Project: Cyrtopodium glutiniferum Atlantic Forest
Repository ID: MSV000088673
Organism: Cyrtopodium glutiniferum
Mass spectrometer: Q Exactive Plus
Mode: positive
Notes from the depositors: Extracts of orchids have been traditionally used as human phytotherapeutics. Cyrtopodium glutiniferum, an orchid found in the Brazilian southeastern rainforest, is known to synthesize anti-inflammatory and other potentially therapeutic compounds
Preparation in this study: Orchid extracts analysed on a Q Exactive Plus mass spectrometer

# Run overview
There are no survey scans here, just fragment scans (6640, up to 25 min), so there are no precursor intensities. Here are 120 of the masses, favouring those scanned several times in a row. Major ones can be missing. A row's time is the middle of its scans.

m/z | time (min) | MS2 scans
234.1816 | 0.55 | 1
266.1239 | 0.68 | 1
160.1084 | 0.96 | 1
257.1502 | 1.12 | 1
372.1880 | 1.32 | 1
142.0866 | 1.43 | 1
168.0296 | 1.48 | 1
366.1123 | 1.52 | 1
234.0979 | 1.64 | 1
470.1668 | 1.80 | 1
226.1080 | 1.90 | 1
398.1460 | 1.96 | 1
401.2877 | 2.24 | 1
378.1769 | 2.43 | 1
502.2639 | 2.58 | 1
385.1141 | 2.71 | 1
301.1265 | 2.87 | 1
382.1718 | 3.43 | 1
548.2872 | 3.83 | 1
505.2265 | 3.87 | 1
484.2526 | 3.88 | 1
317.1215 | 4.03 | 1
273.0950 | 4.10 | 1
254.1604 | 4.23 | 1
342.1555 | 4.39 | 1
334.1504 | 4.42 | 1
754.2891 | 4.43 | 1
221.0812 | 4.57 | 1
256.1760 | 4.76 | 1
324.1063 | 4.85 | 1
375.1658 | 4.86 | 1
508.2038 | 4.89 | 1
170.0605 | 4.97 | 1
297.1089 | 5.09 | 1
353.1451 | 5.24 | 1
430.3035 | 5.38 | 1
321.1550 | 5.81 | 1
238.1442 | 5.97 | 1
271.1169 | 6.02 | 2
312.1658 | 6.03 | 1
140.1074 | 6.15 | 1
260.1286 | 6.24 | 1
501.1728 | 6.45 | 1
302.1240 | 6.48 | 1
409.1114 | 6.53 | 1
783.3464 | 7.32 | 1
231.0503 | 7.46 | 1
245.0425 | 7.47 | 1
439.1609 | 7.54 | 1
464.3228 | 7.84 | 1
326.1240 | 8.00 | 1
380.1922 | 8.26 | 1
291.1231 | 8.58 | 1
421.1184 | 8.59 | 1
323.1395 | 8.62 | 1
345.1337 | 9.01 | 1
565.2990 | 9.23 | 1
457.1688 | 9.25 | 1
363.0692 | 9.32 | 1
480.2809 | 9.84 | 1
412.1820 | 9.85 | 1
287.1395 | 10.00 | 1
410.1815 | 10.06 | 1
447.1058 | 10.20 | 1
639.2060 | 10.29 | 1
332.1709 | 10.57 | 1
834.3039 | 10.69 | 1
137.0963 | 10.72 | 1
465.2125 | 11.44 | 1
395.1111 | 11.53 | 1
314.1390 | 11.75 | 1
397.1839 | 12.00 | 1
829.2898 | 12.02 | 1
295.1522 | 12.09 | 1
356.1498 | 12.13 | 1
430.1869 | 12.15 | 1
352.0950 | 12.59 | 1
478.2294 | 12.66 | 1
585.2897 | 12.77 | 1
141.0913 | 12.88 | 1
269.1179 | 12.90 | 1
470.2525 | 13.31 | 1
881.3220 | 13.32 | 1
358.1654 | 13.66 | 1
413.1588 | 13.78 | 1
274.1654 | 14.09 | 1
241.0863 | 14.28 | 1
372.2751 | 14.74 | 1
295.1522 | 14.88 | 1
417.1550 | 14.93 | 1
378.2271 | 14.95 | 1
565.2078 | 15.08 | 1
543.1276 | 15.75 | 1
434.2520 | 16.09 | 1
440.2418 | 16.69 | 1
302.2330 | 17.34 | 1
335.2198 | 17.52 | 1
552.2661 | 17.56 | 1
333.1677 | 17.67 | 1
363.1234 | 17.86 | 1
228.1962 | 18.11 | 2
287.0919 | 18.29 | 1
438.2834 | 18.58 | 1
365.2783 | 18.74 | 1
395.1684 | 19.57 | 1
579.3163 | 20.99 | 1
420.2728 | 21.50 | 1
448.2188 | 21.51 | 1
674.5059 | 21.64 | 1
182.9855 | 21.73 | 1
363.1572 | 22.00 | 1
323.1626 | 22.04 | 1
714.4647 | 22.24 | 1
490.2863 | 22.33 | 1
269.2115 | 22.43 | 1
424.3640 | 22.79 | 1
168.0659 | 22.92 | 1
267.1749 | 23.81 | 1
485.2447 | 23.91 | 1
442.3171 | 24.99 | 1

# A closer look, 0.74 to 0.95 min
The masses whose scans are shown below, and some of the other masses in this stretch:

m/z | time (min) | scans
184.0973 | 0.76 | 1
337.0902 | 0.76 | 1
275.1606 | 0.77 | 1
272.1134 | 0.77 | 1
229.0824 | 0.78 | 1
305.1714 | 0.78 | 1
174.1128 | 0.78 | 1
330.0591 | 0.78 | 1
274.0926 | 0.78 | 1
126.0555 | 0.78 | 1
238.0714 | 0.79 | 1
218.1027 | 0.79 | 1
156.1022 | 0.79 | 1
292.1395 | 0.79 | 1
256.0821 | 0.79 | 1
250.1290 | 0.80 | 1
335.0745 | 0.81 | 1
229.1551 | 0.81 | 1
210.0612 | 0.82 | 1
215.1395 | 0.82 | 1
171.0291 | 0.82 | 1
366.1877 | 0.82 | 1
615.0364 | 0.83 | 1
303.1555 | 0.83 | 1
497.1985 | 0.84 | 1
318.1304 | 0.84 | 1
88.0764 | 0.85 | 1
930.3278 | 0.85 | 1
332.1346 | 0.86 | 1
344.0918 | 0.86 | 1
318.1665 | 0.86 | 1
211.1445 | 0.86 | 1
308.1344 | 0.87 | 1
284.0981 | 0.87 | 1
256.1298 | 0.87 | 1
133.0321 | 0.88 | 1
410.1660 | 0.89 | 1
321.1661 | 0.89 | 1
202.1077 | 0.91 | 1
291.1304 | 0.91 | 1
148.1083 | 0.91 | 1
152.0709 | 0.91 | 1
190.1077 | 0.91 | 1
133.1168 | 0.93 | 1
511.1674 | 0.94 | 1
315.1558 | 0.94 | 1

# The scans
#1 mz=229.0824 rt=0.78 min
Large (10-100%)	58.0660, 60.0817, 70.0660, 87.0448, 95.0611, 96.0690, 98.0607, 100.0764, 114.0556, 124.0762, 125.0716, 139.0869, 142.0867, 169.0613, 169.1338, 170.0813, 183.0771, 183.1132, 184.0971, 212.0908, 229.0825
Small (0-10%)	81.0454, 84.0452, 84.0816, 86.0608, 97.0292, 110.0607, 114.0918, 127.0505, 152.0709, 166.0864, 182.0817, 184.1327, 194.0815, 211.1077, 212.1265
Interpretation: C9H13N2O5+; most likely C9H12N2O5 as [M+H]+. No structure assigned.
Peak formulas, by exact mass:
  58.0660 C3H8N+
  60.0817 C3H10N+
  70.0660 C4H8N+
  81.0454 C4H5N2+
  84.0452 C4H6NO+
  84.0816 C5H10N+
  86.0608 C4H8NO+
  87.0448 C4H7O2+
  95.0611 C5H7N2+
  97.0292 C5H5O2+
  98.0607 C5H8NO+
  100.0764 C5H10NO+
  110.0607 C6H8NO+
  114.0556 C5H8NO2+
  114.0918 C6H12NO+
  124.0762 C7H10NO+
  125.0716 C6H9N2O+
  127.0505 C5H7N2O2+
  139.0869 C7H11N2O+
  142.0867 C7H12NO2+
  152.0709 C8H10NO2+
  169.0613 C7H9N2O3+
  170.0813 C8H12NO3+
  183.0771 C8H11N2O3+
  229.0825 precursor

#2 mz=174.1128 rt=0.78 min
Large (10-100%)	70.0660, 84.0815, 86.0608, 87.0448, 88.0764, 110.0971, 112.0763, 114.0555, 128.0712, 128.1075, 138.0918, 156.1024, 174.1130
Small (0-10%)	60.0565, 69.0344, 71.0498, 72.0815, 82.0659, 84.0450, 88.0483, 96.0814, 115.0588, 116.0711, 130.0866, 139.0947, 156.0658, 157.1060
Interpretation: The ion is C8H16NO3+.
Peak formulas, by exact mass:
  69.0344 C4H5O+
  70.0660 C4H8N+
  82.0659 C5H8N+
  84.0450 C4H6NO+
  84.0815 C5H10N+
  86.0608 C4H8NO+
  87.0448 C4H7O2+
  88.0764 C4H10NO+
  110.0971 C7H12N+
  112.0763 C6H10NO+
  114.0555 C5H8NO2+
  116.0711 C5H10NO2+
  128.0712 C6H10NO2+
  128.1075 C7H14NO+
  130.0866 C6H12NO2+
  138.0918 C8H12NO+
  156.1024 C8H14NO2+
  174.1130 precursor

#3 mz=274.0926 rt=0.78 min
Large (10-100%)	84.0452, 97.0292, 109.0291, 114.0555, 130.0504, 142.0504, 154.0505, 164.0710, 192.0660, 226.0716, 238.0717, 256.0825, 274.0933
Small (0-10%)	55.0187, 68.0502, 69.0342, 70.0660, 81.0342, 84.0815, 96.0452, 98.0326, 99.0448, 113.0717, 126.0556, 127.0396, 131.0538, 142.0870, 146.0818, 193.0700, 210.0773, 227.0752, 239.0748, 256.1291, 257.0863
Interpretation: The ion is C11H16NO7+. Likely class: Carboxylic acids and derivatives.
Peak formulas, by exact mass:
  70.0660 C4H8N+
  81.0342 C5H5O+
  84.0452 C4H6NO+
  84.0815 C5H10N+
  97.0292 C5H5O2+
  109.0291 C6H5O2+
  114.0555 C5H8NO2+
  127.0396 C6H7O3+
  130.0504 C5H8NO3+
  142.0504 C6H8NO3+
  154.0505 C7H8NO3+
  164.0710 C9H10NO2+
  192.0660 C10H10NO3+
  226.0716 C10H12NO5+
  238.0717 C11H12NO5+
  256.0825 C11H14NO6+
  274.0933 precursor
Chance of each structure for C11H17NO8 [M+H-H2O]+:
  N-Fructosyl pyroglutamate, O=C(O)C1CCC(=O)N1CC1(O)OC(CO)C(O)C1O: 12%
  O=C(O)C1CCC(=O)N1CC1(O)OCC(O)C(O)C1O: 7%
  O=C(CN1C(=O)CCC1C(=O)O)C(O)C(O)C(O)CO: 4%
  something else: 77%

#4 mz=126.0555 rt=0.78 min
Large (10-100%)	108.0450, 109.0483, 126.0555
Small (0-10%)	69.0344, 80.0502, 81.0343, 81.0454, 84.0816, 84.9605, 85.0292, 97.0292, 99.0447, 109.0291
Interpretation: The ion is C6H8NO2+.
Peak formulas, by exact mass:
  69.0344 C4H5O+
  80.0502 C5H6N+
  81.0343 C5H5O+
  108.0450 C6H6NO+
  109.0291 C6H5O2+
  126.0555 precursor

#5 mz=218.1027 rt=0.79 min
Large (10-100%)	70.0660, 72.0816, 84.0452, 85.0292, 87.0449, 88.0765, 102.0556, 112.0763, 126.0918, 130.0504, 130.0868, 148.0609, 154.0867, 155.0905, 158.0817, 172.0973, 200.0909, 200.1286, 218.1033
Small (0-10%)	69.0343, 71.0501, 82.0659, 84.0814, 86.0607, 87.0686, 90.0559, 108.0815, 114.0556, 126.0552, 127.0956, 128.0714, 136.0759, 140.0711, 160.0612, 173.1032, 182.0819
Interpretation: C9H16NO5+; most likely C9H15NO5 as [M+H]+. No structure assigned. Likely class: Carboxylic acids and derivatives.
Peak formulas, by exact mass:
  70.0660 C4H8N+
  71.0501 C4H7O+
  72.0816 C4H10N+
  82.0659 C5H8N+
  84.0452 C4H6NO+
  84.0814 C5H10N+
  85.0292 C4H5O2+
  86.0607 C4H8NO+
  87.0449 C4H7O2+
  88.0765 C4H10NO+
  90.0559 C3H8NO2+
  102.0556 C4H8NO2+
  108.0815 C7H10N+
  112.0763 C6H10NO+
  114.0556 C5H8NO2+
  126.0552 C6H8NO2+
  126.0918 C7H12NO+
  128.0714 C6H10NO2+
  130.0504 C5H8NO3+
  130.0868 C6H12NO2+
  140.0711 C7H10NO2+
  148.0609 C5H10NO4+
  154.0867 C8H12NO2+
  158.0817 C7H12NO3+
  160.0612 C6H10NO4+
  172.0973 C8H14NO3+
  182.0819 C9H12NO3+
  218.1033 precursor
Chance of each structure for C9H15NO5 [M+H]+:
  CC(=O)C(C)NC(CCC(=O)O)C(=O)O (in silico): 18%
  something else: 82%

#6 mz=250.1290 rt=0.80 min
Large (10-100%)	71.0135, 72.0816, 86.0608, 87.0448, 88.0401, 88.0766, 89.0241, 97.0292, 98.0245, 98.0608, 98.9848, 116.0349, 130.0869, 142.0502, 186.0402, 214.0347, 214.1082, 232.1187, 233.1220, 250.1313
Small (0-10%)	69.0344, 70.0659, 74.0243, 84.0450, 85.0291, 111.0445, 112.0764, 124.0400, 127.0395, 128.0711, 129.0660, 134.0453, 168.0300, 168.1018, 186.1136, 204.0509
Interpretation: C10H20NO6+; most likely C10H19NO6 as [M+H]+. No structure assigned.
Peak formulas, by exact mass:
  69.0344 C4H5O+
  70.0659 C4H8N+
  71.0135 C3H3O2+
  72.0816 C4H10N+
  74.0243 C2H4NO2+
  84.0450 C4H6NO+
  85.0291 C4H5O2+
  86.0608 C4H8NO+
  87.0448 C4H7O2+
  88.0401 C3H6NO2+
  88.0766 C4H10NO+
  89.0241 C3H5O3+
  97.0292 C5H5O2+
  98.0245 C4H4NO2+
  98.0608 C5H8NO+
  111.0445 C6H7O2+
  112.0764 C6H10NO+
  116.0349 C4H6NO3+
  124.0400 C6H6NO2+
  127.0395 C6H7O3+
  128.0711 C6H10NO2+
  130.0869 C6H12NO2+
  134.0453 C4H8NO4+
  168.1018 C9H14NO2+
  186.1136 C9H16NO3+
  214.1082 C10H16NO4+
  232.1187 C10H18NO5+
  250.1313 precursor

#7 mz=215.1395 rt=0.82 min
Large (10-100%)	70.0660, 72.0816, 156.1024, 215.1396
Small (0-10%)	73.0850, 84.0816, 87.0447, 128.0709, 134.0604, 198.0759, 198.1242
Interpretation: The ion is C10H19N2O3+. Likely class: Carboxylic acids and derivatives.
Peak formulas, by exact mass:
  70.0660 C4H8N+
  72.0816 C4H10N+
  87.0447 C4H7O2+
  156.1024 C8H14NO2+
  215.1396 precursor

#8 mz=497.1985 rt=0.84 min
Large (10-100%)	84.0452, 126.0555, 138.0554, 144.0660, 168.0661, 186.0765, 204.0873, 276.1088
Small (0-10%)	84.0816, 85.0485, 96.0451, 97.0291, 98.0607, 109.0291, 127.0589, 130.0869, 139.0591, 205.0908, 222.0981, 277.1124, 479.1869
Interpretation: C19H32N2O13, seen as [M+H]+. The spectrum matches (NAG)(NAM)-None, CC(=O)NC1C(OC2C(CO)OC(O)C(NC(C)=O)C2OC(C)C(=O)O)OC(CO)C(O)C1O (MSI level 2). Class: Organooxygen compounds.
Peak formulas, by exact mass:
  84.0452 C4H6NO+
  98.0607 C5H8NO+
  126.0555 C6H8NO2+
  138.0554 C7H8NO2+
  144.0660 C6H10NO3+
  168.0661 C8H10NO3+
  186.0765 C8H12NO4+
  204.0873 C8H14NO5+ HexNAc oxonium
  276.1088 C11H18NO7+ (piece *C1C(CO)OC(O)C(NC(C)=O)C1OC(C)C(=O)O)

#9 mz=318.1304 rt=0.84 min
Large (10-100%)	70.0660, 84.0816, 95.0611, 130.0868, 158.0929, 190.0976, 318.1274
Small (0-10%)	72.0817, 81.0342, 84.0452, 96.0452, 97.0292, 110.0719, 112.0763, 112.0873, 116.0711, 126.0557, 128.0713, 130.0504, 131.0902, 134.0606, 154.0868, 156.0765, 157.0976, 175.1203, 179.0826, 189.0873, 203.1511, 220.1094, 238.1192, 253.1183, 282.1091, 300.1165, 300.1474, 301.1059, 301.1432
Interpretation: Formula only (level 4): C12H19N3O7, [M+H]+.
Peak formulas, by exact mass:
  70.0660 C4H8N+
  72.0817 C4H10N+
  81.0342 C5H5O+
  84.0816 C5H10N+
  95.0611 C5H7N2+
  97.0292 C5H5O2+
  110.0719 C5H8N3+
  112.0873 C5H10N3+
  116.0711 C5H10NO2+
  130.0504 C5H8NO3+
  130.0868 C6H12NO2+
  158.0929 C6H12N3O2+
  189.0873 C7H13N2O4+
  190.0976 C10H12N3O+
  238.1192 C11H16N3O3+
  282.1091 C12H16N3O5+
  318.1274 precursor

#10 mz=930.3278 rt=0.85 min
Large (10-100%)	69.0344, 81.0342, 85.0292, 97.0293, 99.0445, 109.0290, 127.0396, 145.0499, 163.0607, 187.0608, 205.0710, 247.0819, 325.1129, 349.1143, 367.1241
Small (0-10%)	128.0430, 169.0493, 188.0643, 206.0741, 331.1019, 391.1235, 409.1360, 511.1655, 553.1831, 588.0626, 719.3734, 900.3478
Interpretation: C34H60NO28+; most likely C34H56O28 as [M+NH4]+. No structure assigned. Likely class: Organooxygen compounds.
Peak formulas, by exact mass:
  69.0344 C4H5O+
  81.0342 C5H5O+
  85.0292 C4H5O2+
  97.0293 C5H5O2+
  99.0445 C5H7O2+
  109.0290 C6H5O2+
  127.0396 C6H7O3+
  145.0499 C6H9O4+
  163.0607 C6H11O5+
  187.0608 C8H11O5+
  205.0710 C8H13O6+
  247.0819 C10H15O7+
  349.1143 C14H21O10+
  409.1360 C16H25O12+

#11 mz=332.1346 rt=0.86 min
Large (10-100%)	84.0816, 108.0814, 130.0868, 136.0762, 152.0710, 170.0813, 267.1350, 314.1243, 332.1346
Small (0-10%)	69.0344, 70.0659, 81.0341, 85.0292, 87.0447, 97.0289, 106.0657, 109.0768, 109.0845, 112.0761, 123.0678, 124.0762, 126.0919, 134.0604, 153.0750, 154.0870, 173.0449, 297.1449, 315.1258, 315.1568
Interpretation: The ion is C14H22NO8+. Likely class: Pyridines and derivatives.
Peak formulas, by exact mass:
  69.0344 C4H5O+
  70.0659 C4H8N+
  81.0341 C5H5O+
  84.0816 C5H10N+
  85.0292 C4H5O2+
  106.0657 C7H8N+
  108.0814 C7H10N+
  112.0761 C6H10NO+
  124.0762 C7H10NO+
  126.0919 C7H12NO+
  130.0868 C6H12NO2+
  134.0604 C8H8NO+
  136.0762 C8H10NO+
  152.0710 C8H10NO2+
  170.0813 C8H12NO3+
  173.0449 C7H9O5+
  314.1243 C14H20NO7+
  332.1346 precursor

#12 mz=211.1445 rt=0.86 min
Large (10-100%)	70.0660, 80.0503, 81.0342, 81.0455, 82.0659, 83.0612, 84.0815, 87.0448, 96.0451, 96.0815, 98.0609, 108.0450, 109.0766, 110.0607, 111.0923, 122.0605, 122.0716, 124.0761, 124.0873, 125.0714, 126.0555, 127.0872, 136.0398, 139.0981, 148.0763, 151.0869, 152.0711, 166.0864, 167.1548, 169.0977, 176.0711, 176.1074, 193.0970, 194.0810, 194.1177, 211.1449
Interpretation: The ion is C11H19N2O2+.
Peak formulas, by exact mass:
  70.0660 C4H8N+
  80.0503 C5H6N+
  81.0342 C5H5O+
  81.0455 C4H5N2+
  82.0659 C5H8N+
  83.0612 C4H7N2+
  84.0815 C5H10N+
  87.0448 C4H7O2+
  96.0451 C5H6NO+
  96.0815 C6H10N+
  98.0609 C5H8NO+
  108.0450 C6H6NO+
  109.0766 C6H9N2+
  110.0607 C6H8NO+
  111.0923 C6H11N2+
  122.0605 C7H8NO+
  124.0761 C7H10NO+
  125.0714 C6H9N2O+
  126.0555 C6H8NO2+
  127.0872 C6H11N2O+
  148.0763 C9H10NO+
  151.0869 C8H11N2O+
  152.0711 C8H10NO2+
  166.0864 C9H12NO2+
  167.1548 C10H19N2+
  169.0977 C8H13N2O2+
  176.1074 C11H14NO+
  194.1177 C11H16NO2+
  211.1449 precursor

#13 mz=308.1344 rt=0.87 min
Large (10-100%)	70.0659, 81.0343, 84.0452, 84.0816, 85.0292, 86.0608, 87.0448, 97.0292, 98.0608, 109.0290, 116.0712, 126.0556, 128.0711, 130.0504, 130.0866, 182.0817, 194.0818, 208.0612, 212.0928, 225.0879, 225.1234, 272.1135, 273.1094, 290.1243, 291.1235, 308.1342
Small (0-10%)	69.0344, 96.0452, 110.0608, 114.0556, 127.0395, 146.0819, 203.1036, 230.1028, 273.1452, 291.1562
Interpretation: Tentative composition C12H22NO8+.
Peak formulas, by exact mass:
  69.0344 C4H5O+
  70.0659 C4H8N+
  81.0343 C5H5O+
  84.0452 C4H6NO+
  84.0816 C5H10N+
  85.0292 C4H5O2+
  86.0608 C4H8NO+
  87.0448 C4H7O2+
  96.0452 C5H6NO+
  97.0292 C5H5O2+
  98.0608 C5H8NO+
  109.0290 C6H5O2+
  110.0608 C6H8NO+
  114.0556 C5H8NO2+
  116.0712 C5H10NO2+
  126.0556 C6H8NO2+
  127.0395 C6H7O3+
  128.0711 C6H10NO2+
  130.0504 C5H8NO3+
  130.0866 C6H12NO2+
  146.0819 C6H12NO3+
  182.0817 C9H12NO3+
  194.0818 C10H12NO3+
  208.0612 C10H10NO4+
  212.0928 C10H14NO4+
  230.1028 C10H16NO5+
  272.1135 C12H18NO6+
  290.1243 C12H20NO7+
  308.1342 precursor

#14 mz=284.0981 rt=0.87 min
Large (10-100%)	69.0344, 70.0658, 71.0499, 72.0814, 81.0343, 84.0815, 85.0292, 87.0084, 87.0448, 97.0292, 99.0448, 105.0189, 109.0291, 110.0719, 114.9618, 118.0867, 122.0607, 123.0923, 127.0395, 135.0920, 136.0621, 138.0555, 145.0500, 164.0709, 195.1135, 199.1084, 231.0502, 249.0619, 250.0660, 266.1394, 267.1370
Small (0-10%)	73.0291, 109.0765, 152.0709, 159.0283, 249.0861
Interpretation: The ion is C9H18NO9+.
Peak formulas, by exact mass:
  69.0344 C4H5O+
  71.0499 C4H7O+
  73.0291 C3H5O2+
  81.0343 C5H5O+
  85.0292 C4H5O2+
  87.0084 C3H3O3+
  87.0448 C4H7O2+
  97.0292 C5H5O2+
  99.0448 C5H7O2+
  105.0189 C3H5O4+
  109.0291 C6H5O2+
  127.0395 C6H7O3+
  145.0500 C6H9O4+
  152.0709 C8H10NO2+
  231.0502 C9H11O7+
  249.0619 C9H13O8+

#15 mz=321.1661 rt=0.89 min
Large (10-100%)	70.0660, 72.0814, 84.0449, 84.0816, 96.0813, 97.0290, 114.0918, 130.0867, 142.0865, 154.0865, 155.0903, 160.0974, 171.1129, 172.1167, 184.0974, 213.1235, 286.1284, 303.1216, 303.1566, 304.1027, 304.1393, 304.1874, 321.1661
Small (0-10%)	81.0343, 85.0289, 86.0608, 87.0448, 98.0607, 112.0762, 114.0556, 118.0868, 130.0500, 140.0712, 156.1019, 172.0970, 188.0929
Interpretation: C13H25N2O7+; most likely C13H24N2O7 as [M+H]+. No structure assigned.
Peak formulas, by exact mass:
  70.0660 C4H8N+
  72.0814 C4H10N+
  81.0343 C5H5O+
  84.0449 C4H6NO+
  84.0816 C5H10N+
  85.0289 C4H5O2+
  86.0608 C4H8NO+
  87.0448 C4H7O2+
  96.0813 C6H10N+
  97.0290 C5H5O2+
  98.0607 C5H8NO+
  112.0762 C6H10NO+
  114.0556 C5H8NO2+
  114.0918 C6H12NO+
  118.0868 C5H12NO2+
  130.0500 C5H8NO3+
  130.0867 C6H12NO2+
  140.0712 C7H10NO2+
  142.0865 C7H12NO2+
  154.0865 C8H12NO2+
  156.1019 C8H14NO2+
  160.0974 C7H14NO3+
  171.1129 C8H15N2O2+
  172.0970 C8H14NO3+
  184.0974 C9H14NO3+
  188.0929 C8H14NO4+
  213.1235 C10H17N2O3+
  303.1566 C13H23N2O6+
  321.1661 precursor

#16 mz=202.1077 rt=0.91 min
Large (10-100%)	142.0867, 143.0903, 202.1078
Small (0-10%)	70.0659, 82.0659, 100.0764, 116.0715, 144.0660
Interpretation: The ion is C9H16NO4+. A better scan would help confirm this.
Peak formulas, by exact mass:
  70.0659 C4H8N+
  100.0764 C5H10NO+
  142.0867 C7H12NO2+
  202.1078 precursor

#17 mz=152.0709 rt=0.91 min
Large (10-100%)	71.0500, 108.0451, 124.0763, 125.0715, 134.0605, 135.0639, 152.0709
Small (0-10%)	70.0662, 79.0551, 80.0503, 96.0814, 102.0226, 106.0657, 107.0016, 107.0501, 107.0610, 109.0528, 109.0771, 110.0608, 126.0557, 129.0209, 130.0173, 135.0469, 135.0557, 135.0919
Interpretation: The ion is C8H10NO2+.
Peak formulas, by exact mass:
  71.0500 C4H7O+
  79.0551 C6H7+
  80.0503 C5H6N+
  108.0451 C6H6NO+
  110.0608 C6H8NO+
  124.0763 C7H10NO+
  126.0557 C6H8NO2+
  134.0605 C8H8NO+
  152.0709 precursor

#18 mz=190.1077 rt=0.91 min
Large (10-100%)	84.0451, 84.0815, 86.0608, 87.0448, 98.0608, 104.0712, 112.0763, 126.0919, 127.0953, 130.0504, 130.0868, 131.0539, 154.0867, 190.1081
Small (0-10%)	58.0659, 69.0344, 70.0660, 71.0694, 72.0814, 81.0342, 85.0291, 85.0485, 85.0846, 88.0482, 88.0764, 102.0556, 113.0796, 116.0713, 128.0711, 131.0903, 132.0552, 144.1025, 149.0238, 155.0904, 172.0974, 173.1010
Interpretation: The ion is C8H16NO4+.
Peak formulas, by exact mass:
  69.0344 C4H5O+
  70.0660 C4H8N+
  84.0451 C4H6NO+
  84.0815 C5H10N+
  86.0608 C4H8NO+
  87.0448 C4H7O2+
  98.0608 C5H8NO+
  104.0712 C4H10NO2+
  112.0763 C6H10NO+
  116.0713 C5H10NO2+
  126.0919 C7H12NO+
  128.0711 C6H10NO2+
  130.0504 C5H8NO3+
  130.0868 C6H12NO2+
  144.1025 C7H14NO2+
  154.0867 C8H12NO2+
  172.0974 C8H14NO3+
  190.1081 precursor

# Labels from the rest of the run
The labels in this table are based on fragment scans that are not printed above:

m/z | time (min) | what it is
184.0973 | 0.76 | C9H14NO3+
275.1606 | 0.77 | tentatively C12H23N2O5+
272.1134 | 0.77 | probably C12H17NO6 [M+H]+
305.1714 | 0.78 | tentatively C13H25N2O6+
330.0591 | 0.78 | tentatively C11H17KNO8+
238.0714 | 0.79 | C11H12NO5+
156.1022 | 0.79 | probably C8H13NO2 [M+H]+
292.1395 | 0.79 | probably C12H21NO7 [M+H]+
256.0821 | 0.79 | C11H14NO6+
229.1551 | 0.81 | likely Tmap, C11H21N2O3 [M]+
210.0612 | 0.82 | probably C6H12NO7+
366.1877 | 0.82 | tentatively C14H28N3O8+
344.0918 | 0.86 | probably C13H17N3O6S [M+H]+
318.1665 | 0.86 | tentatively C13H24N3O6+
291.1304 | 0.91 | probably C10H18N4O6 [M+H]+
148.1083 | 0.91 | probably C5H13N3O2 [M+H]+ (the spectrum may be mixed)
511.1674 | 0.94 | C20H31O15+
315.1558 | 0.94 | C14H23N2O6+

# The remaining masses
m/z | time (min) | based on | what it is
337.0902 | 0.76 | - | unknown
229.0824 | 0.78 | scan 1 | probably C9H12N2O5 [M+H]+
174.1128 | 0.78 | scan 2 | C8H16NO3+
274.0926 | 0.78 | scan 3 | C11H16NO7+
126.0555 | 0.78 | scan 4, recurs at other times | C6H8NO2+ (perhaps background, or a peak's tail)
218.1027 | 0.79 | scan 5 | probably C9H15NO5 [M+H]+
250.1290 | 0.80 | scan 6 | probably C10H19NO6 [M+H]+
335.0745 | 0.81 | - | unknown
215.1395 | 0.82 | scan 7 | C10H19N2O3+
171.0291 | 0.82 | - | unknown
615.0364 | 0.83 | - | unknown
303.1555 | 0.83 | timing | probably [M+H-H2O]+ of the molecule that gives 321.1661 (C13H24N2O7)
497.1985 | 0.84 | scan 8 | putatively (NAG)(NAM)-None, C19H32N2O13 [M+H]+
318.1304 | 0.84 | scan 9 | probably C12H19N3O7 [M+H]+
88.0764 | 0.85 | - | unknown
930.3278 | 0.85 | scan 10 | probably C34H56O28 [M+NH4]+
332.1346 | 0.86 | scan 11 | C14H22NO8+
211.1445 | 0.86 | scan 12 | C11H19N2O2+
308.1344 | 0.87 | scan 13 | tentatively C12H22NO8+
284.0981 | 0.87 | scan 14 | C9H18NO9+
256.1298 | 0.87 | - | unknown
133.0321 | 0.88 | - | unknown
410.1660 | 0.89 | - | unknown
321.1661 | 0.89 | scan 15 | probably C13H24N2O7 [M+H]+
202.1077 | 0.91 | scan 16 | probably C9H16NO4+
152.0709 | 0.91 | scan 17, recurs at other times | C8H10NO2+ (perhaps background, or a peak's tail)
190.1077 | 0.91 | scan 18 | C8H16NO4+
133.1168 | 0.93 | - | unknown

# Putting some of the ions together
- At 0.89 min, 2 masses probably come from one molecule, C13H24N2O7: 321.1661 [M+H]+ and 303.1555 [M+H-H2O]+.